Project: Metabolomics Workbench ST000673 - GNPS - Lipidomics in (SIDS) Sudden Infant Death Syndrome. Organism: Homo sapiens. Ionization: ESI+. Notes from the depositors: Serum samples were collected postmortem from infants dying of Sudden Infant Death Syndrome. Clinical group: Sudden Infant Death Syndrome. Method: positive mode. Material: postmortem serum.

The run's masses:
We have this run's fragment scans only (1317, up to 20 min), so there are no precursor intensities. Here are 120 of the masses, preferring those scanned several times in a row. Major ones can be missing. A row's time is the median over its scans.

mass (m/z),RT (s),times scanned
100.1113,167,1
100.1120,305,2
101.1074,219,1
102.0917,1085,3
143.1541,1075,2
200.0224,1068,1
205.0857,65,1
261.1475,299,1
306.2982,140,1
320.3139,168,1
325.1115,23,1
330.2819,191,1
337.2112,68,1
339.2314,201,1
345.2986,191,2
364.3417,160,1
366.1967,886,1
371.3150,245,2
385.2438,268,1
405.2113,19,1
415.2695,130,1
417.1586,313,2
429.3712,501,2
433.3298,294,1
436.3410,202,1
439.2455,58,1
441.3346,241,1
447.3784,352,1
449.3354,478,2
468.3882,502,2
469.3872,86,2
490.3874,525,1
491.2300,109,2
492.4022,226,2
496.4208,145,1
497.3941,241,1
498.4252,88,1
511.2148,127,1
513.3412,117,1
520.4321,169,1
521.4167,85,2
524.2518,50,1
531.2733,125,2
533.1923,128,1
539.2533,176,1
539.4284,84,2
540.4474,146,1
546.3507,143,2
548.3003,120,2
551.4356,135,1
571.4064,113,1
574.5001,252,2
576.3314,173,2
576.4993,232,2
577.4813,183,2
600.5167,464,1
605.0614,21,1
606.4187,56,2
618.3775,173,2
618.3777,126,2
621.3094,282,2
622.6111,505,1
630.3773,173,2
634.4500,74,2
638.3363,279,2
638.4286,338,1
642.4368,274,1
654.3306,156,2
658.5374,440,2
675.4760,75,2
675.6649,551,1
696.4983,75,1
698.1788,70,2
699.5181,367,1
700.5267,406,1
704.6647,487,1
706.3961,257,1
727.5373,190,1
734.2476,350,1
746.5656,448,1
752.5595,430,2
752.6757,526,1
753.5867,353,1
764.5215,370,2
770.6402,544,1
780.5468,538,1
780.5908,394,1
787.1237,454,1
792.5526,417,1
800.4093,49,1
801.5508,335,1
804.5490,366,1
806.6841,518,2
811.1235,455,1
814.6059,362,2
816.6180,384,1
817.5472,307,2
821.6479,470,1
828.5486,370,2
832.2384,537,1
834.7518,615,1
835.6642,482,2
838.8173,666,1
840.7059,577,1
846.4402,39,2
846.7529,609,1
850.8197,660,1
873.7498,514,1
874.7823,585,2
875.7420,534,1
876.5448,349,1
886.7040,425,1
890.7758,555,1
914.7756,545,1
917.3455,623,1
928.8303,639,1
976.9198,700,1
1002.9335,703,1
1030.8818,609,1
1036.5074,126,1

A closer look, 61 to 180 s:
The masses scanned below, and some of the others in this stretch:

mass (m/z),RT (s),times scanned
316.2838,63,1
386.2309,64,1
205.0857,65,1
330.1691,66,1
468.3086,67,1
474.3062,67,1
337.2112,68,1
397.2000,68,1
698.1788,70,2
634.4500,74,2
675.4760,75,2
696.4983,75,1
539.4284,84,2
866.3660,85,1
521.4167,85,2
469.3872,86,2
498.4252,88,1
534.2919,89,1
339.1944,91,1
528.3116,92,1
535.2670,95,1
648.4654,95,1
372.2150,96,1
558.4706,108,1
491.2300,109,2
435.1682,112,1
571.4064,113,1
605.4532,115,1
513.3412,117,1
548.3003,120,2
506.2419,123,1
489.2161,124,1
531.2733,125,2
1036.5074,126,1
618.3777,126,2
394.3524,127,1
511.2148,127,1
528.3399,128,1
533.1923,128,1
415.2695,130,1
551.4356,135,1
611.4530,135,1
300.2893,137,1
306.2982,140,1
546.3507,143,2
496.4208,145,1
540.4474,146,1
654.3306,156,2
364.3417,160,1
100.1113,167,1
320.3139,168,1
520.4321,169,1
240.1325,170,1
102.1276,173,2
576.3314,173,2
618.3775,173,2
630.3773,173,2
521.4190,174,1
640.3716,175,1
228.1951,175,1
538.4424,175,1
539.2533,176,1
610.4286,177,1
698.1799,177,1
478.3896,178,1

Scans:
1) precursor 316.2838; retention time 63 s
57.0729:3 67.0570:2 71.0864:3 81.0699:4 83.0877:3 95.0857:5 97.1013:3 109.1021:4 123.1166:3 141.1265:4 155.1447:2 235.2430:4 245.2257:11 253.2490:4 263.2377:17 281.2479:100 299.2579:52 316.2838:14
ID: Ion C18H38NO3+, likely [M+NH4]+ of C18H34O3; structure open.
Structure candidates for C18H34O3 [M+NH4]+, most likely first: 10-Oxooctadecanoic acid, CCCCCCCCC(=O)CCCCCCCCC(=O)O 19%; FA 18:1+1O, CCCCCCCCC1OC1CCCCCCCC(=O)O 13%; 9-Oxooctadecanoic acid, CCCCCCCCCC(=O)CCCCCCCC(=O)O 10%; 8-oxo-octadecanoic acid, CCCCCCCCCCC(=O)CCCCCCC(=O)O 3%; 12-Oxooctadecanoic acid, CCCCCCC(=O)CCCCCCCCCCC(=O)O 3%; other 52%
Fragment ions: 95.0857 = C7H11+; 141.1265 = C9H17O+; 245.2257 = C18H29+; 263.2377 = C18H31O+; 281.2479 = C18H33O2+; 299.2579 = C18H35O3+; 316.2838 = precursor

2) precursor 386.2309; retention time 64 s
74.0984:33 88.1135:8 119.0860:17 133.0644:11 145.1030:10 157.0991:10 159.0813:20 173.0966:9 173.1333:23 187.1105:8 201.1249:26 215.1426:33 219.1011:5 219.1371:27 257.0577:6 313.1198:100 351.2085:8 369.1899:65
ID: Low-mass fragments fit 173.1333 C13H17+, 119.0860 C9H11+.

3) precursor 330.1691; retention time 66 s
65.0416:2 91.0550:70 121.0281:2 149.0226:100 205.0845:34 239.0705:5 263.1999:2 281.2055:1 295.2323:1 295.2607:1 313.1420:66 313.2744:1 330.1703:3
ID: Ion formula C19H24NO4+; adduct and structure open. Class: Benzene and substituted derivatives.
Fragment ions: 91.0550 = C7H7+; 149.0226 = C8H5O3+; 205.0845 = C12H13O3+; 313.1420 = C19H21O4+; 330.1703 = precursor

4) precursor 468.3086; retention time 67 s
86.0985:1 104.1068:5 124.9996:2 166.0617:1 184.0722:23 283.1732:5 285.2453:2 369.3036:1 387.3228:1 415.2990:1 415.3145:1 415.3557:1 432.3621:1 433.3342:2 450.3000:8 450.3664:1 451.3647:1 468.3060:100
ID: Level 3: LPC 14:0 | C22H46NO7P | [M+H]+.
Fragment ions: 104.1068 = C5H14NO+; 124.9996 = C2H6O4P+; 166.0617 = C5H13NO3P+; 184.0722 = C5H15NO4P+; 450.3000 = C22H45NO6P+; 468.3060 = precursor

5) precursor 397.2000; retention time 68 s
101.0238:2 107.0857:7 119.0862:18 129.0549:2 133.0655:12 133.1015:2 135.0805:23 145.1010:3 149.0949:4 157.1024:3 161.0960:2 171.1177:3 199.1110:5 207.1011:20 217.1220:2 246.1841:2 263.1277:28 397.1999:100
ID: Best ion formula, uncertain: C24H29O5+.
Structure candidates for C24H30O6 [M+H-H2O]+, most likely first: Dimethyldibenzylidene sorbitol, Cc1ccc(C2OC3COC(c4ccc(C)c(C)c4)OC3C(C(O)CO)O2)cc1C 10%; Cc1cc(C)cc(C2OC3COC(c4cc(C)cc(C)c4)OC3C(C(O)CO)O2)c1 3%; other 87%
Fragment ions: 101.0238 = C4H5O3+; 107.0857 = C8H11+; 119.0862 = C9H11+; 129.0549 = C6H9O3+; 133.0655 = C9H9O+; 133.1015 = C10H13+; 135.0805 = C9H11O+; 145.1010 = C11H13+; 161.0960 = C11H13O+; 171.1177 = C13H15+; 199.1110 = C14H15O+; 207.1011 = C12H15O3+; 217.1220 = C14H17O2+; 263.1277 = C15H19O4+; 397.1999 = precursor

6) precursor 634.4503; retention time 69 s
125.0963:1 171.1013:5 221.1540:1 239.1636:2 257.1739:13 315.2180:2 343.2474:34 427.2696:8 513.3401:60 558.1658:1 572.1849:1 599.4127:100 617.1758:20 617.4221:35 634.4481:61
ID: Ion C33H64NO10+, likely [M+NH4]+ of C33H60O10; structure open.
Structure candidates for C33H60O10 [M+NH4]+, most likely first: CC(C)(CO)COC(=O)CCCCCCCC(=O)OCC(C)(C)COC(=O)CCCCCCCC(=O)OCC(C)(C)CO (in silico) 17%; other 83%
Fragment ions: 171.1013 = C9H15O3+; 257.1739 = C14H25O4+; 343.2474 = C19H35O5+; 599.4127 = C33H59O9+; 617.4221 = C33H61O10+; 634.4481 = precursor

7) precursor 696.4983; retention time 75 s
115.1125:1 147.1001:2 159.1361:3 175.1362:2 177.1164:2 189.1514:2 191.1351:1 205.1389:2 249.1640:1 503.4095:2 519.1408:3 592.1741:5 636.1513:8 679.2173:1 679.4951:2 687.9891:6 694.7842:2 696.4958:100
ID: Low-mass fragments fit 115.1125 C7H15O+.

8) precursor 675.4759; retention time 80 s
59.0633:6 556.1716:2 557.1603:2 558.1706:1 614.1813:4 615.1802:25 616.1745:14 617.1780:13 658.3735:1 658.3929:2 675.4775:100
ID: Best ion formula, uncertain: C35H67N2O10+. This ion alone may not settle the call.

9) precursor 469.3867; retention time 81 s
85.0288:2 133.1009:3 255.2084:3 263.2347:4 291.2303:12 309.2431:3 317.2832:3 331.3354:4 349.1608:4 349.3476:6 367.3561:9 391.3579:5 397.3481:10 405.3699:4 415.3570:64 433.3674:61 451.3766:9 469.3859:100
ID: Ion C28H53O5+, likely [M+H]+ of C28H52O5; structure open.
Fragment ions: 133.1009 = C10H13+; 309.2431 = C19H33O3+; 331.3354 = C24H43+; 349.3476 = C24H45O+; 367.3561 = C24H47O2+; 391.3579 = C26H47O2+; 397.3481 = C28H45O+; 405.3699 = C27H49O2+; 415.3570 = C28H47O2+; 433.3674 = C28H49O3+; 451.3766 = C28H51O4+; 469.3859 = precursor

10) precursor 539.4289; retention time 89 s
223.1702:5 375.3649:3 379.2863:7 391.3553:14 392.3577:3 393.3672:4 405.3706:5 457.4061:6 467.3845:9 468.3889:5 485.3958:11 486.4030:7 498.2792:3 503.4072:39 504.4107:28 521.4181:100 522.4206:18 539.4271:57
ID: Ion C32H59O6+, likely [M+H]+ of C32H58O6; structure open.
Structure candidates for C32H58O6 [M+H]+, most likely first: 13,20-dioxodotriacontanedioic acid, O=C(O)CCCCCCCCCCCC(=O)CCCCCCC(=O)CCCCCCCCCCCC(=O)O 11%; other 89%
Fragment ions: 223.1702 = C14H23O2+; 379.2863 = C23H39O4+; 391.3553 = C26H47O2+; 405.3706 = C27H49O2+; 457.4061 = C31H53O2+; 485.3958 = C32H53O3+; 503.4072 = C32H55O4+; 521.4181 = C32H57O5+; 539.4271 = precursor

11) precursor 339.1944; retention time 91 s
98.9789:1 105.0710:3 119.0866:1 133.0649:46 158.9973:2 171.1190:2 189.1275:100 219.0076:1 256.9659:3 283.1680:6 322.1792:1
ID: Ion formula C22H27O3+; adduct and structure open.
Fragment ions: 133.0649 = C9H9O+; 189.1275 = C13H17O+; 283.1680 = C19H23O2+

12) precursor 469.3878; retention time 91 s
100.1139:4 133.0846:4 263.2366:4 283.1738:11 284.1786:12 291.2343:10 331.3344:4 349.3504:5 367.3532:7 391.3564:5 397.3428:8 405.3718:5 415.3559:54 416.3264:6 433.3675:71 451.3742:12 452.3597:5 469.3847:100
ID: Losses from the precursor: 2 H2O to 433.3675, 3 H2O to 415.3559.

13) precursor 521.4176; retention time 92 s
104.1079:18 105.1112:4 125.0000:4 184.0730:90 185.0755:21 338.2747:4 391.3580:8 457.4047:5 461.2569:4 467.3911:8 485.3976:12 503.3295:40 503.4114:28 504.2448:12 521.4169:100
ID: Losses from the precursor: 2 H2O to 485.3976. Low-mass fragments fit 104.1079 C5H14NO+.

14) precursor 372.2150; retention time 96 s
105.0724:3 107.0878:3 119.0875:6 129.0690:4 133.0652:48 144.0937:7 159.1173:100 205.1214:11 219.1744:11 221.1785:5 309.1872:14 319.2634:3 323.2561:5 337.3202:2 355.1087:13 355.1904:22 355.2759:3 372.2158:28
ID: Ion C22H30NO4+, likely [M+NH4]+ of C22H26O4; structure open.
Fragment ions: 133.0652 = C9H9O+; 159.1173 = C12H15+; 205.1214 = C13H17O2+; 219.1744 = C15H23O+; 355.1904 = C22H27O4+; 372.2158 = precursor

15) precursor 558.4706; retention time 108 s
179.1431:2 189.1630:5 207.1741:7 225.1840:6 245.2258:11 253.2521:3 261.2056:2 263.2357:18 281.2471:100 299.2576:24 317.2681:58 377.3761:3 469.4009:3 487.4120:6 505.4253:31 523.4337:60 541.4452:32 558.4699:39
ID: Best ion formula, uncertain: C32H64NO6+.
Fragment ions: 189.1630 = C14H21+; 207.1741 = C14H23O+; 225.1840 = C14H25O2+; 245.2258 = C18H29+; 263.2357 = C18H31O+; 281.2471 = C18H33O2+; 299.2576 = C18H35O3+; 317.2681 = C18H37O4+; 487.4120 = C32H55O3+; 505.4253 = C32H57O4+; 523.4337 = C32H59O5+; 541.4452 = C32H61O6+; 558.4699 = precursor

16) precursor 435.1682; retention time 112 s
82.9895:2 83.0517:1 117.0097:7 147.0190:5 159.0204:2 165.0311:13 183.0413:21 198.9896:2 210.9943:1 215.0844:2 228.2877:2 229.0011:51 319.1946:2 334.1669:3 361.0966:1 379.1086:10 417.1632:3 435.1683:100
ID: Ion C19H33O7P2+, likely [M+H]+ of C19H32O7P2; structure open. Class: Benzene and substituted derivatives.
Structure candidates for C19H32O7P2 [M+H]+, most likely first: CC(C)(C)c1ccc(OP2OCC(CO)(COP(O)O)CO2)c(C(C)(C)C)c1 (in silico) 20%; other 80%
Fragment ions: 159.0204 = C6H8O3P+; 165.0311 = C5H10O4P+; 215.0844 = C17H11+; 229.0011 = C5H11O6P2+; 379.1086 = C15H25O7P2+; 435.1683 = precursor

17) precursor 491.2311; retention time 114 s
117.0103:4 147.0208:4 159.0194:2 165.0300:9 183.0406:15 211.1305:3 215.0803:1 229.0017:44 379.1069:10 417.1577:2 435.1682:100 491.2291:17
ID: Best ion formula, uncertain: C23H41O7P2+. Class: Benzene and substituted derivatives.
Fragment ions: 147.0208 = C5H8O3P+; 165.0300 = C5H10O4P+; 229.0017 = C5H11O6P2+; 379.1069 = C15H25O7P2+; 435.1682 = C19H33O7P2+; 491.2291 = precursor

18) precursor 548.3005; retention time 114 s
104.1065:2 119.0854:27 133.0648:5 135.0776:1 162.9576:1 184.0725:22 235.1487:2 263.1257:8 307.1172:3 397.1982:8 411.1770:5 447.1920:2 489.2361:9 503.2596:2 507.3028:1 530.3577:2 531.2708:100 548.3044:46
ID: Ion C33H42NO6+, likely [M+NH4]+ of C33H38O6; structure open.
Fragment ions: 119.0854 = C9H11+; 133.0648 = C9H9O+; 397.1982 = C24H29O5+; 531.2708 = C33H39O6+; 548.3044 = precursor

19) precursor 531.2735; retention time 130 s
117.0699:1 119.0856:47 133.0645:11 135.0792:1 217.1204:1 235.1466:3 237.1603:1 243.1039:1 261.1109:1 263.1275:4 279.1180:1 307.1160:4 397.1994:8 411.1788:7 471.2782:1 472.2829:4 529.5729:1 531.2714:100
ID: Best ion formula, uncertain: C33H39O6+. This ion alone may not settle the call.
Fragment ions: 119.0856 = C9H11+; 133.0645 = C9H9O+; 235.1466 = C18H19+; 263.1275 = C15H19O4+; 307.1160 = C16H19O6+; 397.1994 = C24H29O5+; 411.1788 = C24H27O6+; 531.2714 = precursor

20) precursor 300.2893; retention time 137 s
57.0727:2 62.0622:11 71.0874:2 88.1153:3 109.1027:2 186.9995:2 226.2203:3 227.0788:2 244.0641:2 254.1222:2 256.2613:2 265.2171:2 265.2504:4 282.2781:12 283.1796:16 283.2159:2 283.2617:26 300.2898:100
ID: Tentatively Palmitoylethanolamide, CCCCCCCCCCCCCCCC(=O)NCCO or a related isomer (C18H37NO2, [M+H]+).
Fragment ions: 282.2781 = C18H36NO+; 283.2617 = C18H35O2+; 300.2898 = precursor

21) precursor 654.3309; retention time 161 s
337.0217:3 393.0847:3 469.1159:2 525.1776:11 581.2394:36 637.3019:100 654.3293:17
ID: Ion C33H54NO8P2+, likely [M+NH4]+ of C33H50O8P2; structure open.
Structure candidates for C33H50O8P2 [M+NH4]+, most likely first: CC(C)(C)c1ccc(OP2(=O)OCC3(CO2)COP(=O)(Oc2ccc(C(C)(C)C)cc2C(C)(C)C)OC3)c(C(C)(C)C)c1 55%; other 45%
Fragment ions: 525.1776 = C25H35O8P2+; 581.2394 = C29H43O8P2+; 637.3019 = C33H51O8P2+; 654.3293 = precursor

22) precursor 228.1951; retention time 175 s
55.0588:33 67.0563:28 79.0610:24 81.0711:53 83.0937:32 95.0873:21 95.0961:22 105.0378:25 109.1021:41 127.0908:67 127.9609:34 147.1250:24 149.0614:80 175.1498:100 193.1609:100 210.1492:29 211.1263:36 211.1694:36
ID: Losses from the precursor: NH3 to 211.1694. Low-mass fragments fit 109.1021 C8H13+.

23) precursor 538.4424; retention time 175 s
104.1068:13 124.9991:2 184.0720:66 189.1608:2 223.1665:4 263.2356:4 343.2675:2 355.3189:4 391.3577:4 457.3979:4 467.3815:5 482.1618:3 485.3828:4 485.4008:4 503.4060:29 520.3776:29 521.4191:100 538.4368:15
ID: Losses from the precursor: NH3 to 521.4191, H2O + NH3 to 503.4060. Low-mass fragments fit 104.1068 C5H14NO+.

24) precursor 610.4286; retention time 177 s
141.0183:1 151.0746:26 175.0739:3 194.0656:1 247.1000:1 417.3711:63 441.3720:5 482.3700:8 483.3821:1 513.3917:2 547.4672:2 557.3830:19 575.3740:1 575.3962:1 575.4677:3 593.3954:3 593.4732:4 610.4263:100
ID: Ranked ion formulas (unconfirmed): C34H60NO8+, score 0.36.

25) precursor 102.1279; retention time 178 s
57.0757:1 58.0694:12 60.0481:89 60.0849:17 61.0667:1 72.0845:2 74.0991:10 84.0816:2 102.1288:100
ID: Best ion formula, uncertain: C6H16N+.

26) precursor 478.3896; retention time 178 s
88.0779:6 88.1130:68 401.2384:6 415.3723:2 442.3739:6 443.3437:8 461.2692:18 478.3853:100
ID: Best ion formula, uncertain: C29H52NO4+. This scan alone may not settle the call.
Fragment ions: 88.1130 = C5H14N+; 478.3853 = precursor

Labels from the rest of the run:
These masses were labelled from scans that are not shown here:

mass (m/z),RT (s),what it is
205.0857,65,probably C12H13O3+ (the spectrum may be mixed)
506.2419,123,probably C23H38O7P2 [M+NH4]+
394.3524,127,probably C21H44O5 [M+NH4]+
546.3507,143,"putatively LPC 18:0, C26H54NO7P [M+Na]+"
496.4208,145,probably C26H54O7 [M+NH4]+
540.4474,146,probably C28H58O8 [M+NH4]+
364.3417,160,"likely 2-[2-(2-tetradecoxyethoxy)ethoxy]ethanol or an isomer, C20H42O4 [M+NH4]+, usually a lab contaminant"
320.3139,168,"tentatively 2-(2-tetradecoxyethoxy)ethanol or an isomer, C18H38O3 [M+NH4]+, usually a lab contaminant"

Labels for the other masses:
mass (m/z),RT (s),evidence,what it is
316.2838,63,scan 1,probably C18H34O3 [M+NH4]+
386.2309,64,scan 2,no label
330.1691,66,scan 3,C19H24NO4+
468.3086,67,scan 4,"LPC 14:0, C22H46NO7P [M+H]+"
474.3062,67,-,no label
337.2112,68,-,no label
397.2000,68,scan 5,tentatively C24H29O5+
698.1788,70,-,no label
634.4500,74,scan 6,probably C33H60O10 [M+NH4]+
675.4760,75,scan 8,tentatively C35H67N2O10+
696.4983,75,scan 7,no label
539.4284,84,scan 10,probably C32H58O6 [M+H]+
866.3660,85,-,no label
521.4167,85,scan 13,no label
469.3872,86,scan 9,probably C28H52O5 [M+H]+
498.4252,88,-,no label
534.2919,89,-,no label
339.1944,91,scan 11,C22H27O3+
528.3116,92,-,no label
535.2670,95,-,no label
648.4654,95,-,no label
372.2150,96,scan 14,probably C22H26O4 [M+NH4]+
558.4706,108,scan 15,tentatively C32H64NO6+
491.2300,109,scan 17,tentatively C23H41O7P2+
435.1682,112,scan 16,probably C19H32O7P2 [M+H]+
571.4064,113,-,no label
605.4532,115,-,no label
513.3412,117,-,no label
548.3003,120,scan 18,probably C33H38O6 [M+NH4]+
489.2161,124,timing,probably [M+H]+ of the molecule that gives 506.2419 (C23H38O7P2)
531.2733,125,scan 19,tentatively C33H39O6+
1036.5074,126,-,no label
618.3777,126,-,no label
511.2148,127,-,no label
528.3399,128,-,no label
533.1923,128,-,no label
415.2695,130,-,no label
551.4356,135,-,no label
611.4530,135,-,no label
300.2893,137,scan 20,"tentatively Palmitoylethanolamide or an isomer, C18H37NO2 [M+H]+"
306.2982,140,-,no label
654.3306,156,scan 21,probably C33H50O8P2 [M+NH4]+
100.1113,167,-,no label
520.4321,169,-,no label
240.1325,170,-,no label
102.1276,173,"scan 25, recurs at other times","tentatively C6H16N+ (perhaps background, or a peak's tail)"
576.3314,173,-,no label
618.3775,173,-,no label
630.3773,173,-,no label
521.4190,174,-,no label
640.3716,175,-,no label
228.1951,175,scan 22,no label
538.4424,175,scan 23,no label
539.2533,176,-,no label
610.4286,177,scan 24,no label
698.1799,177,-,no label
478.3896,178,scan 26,tentatively C29H52NO4+

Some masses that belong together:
- At 123 s, 2 masses probably come from one molecule, C23H38O7P2: 506.2419 [M+NH4]+ and 489.2161 [M+H]+.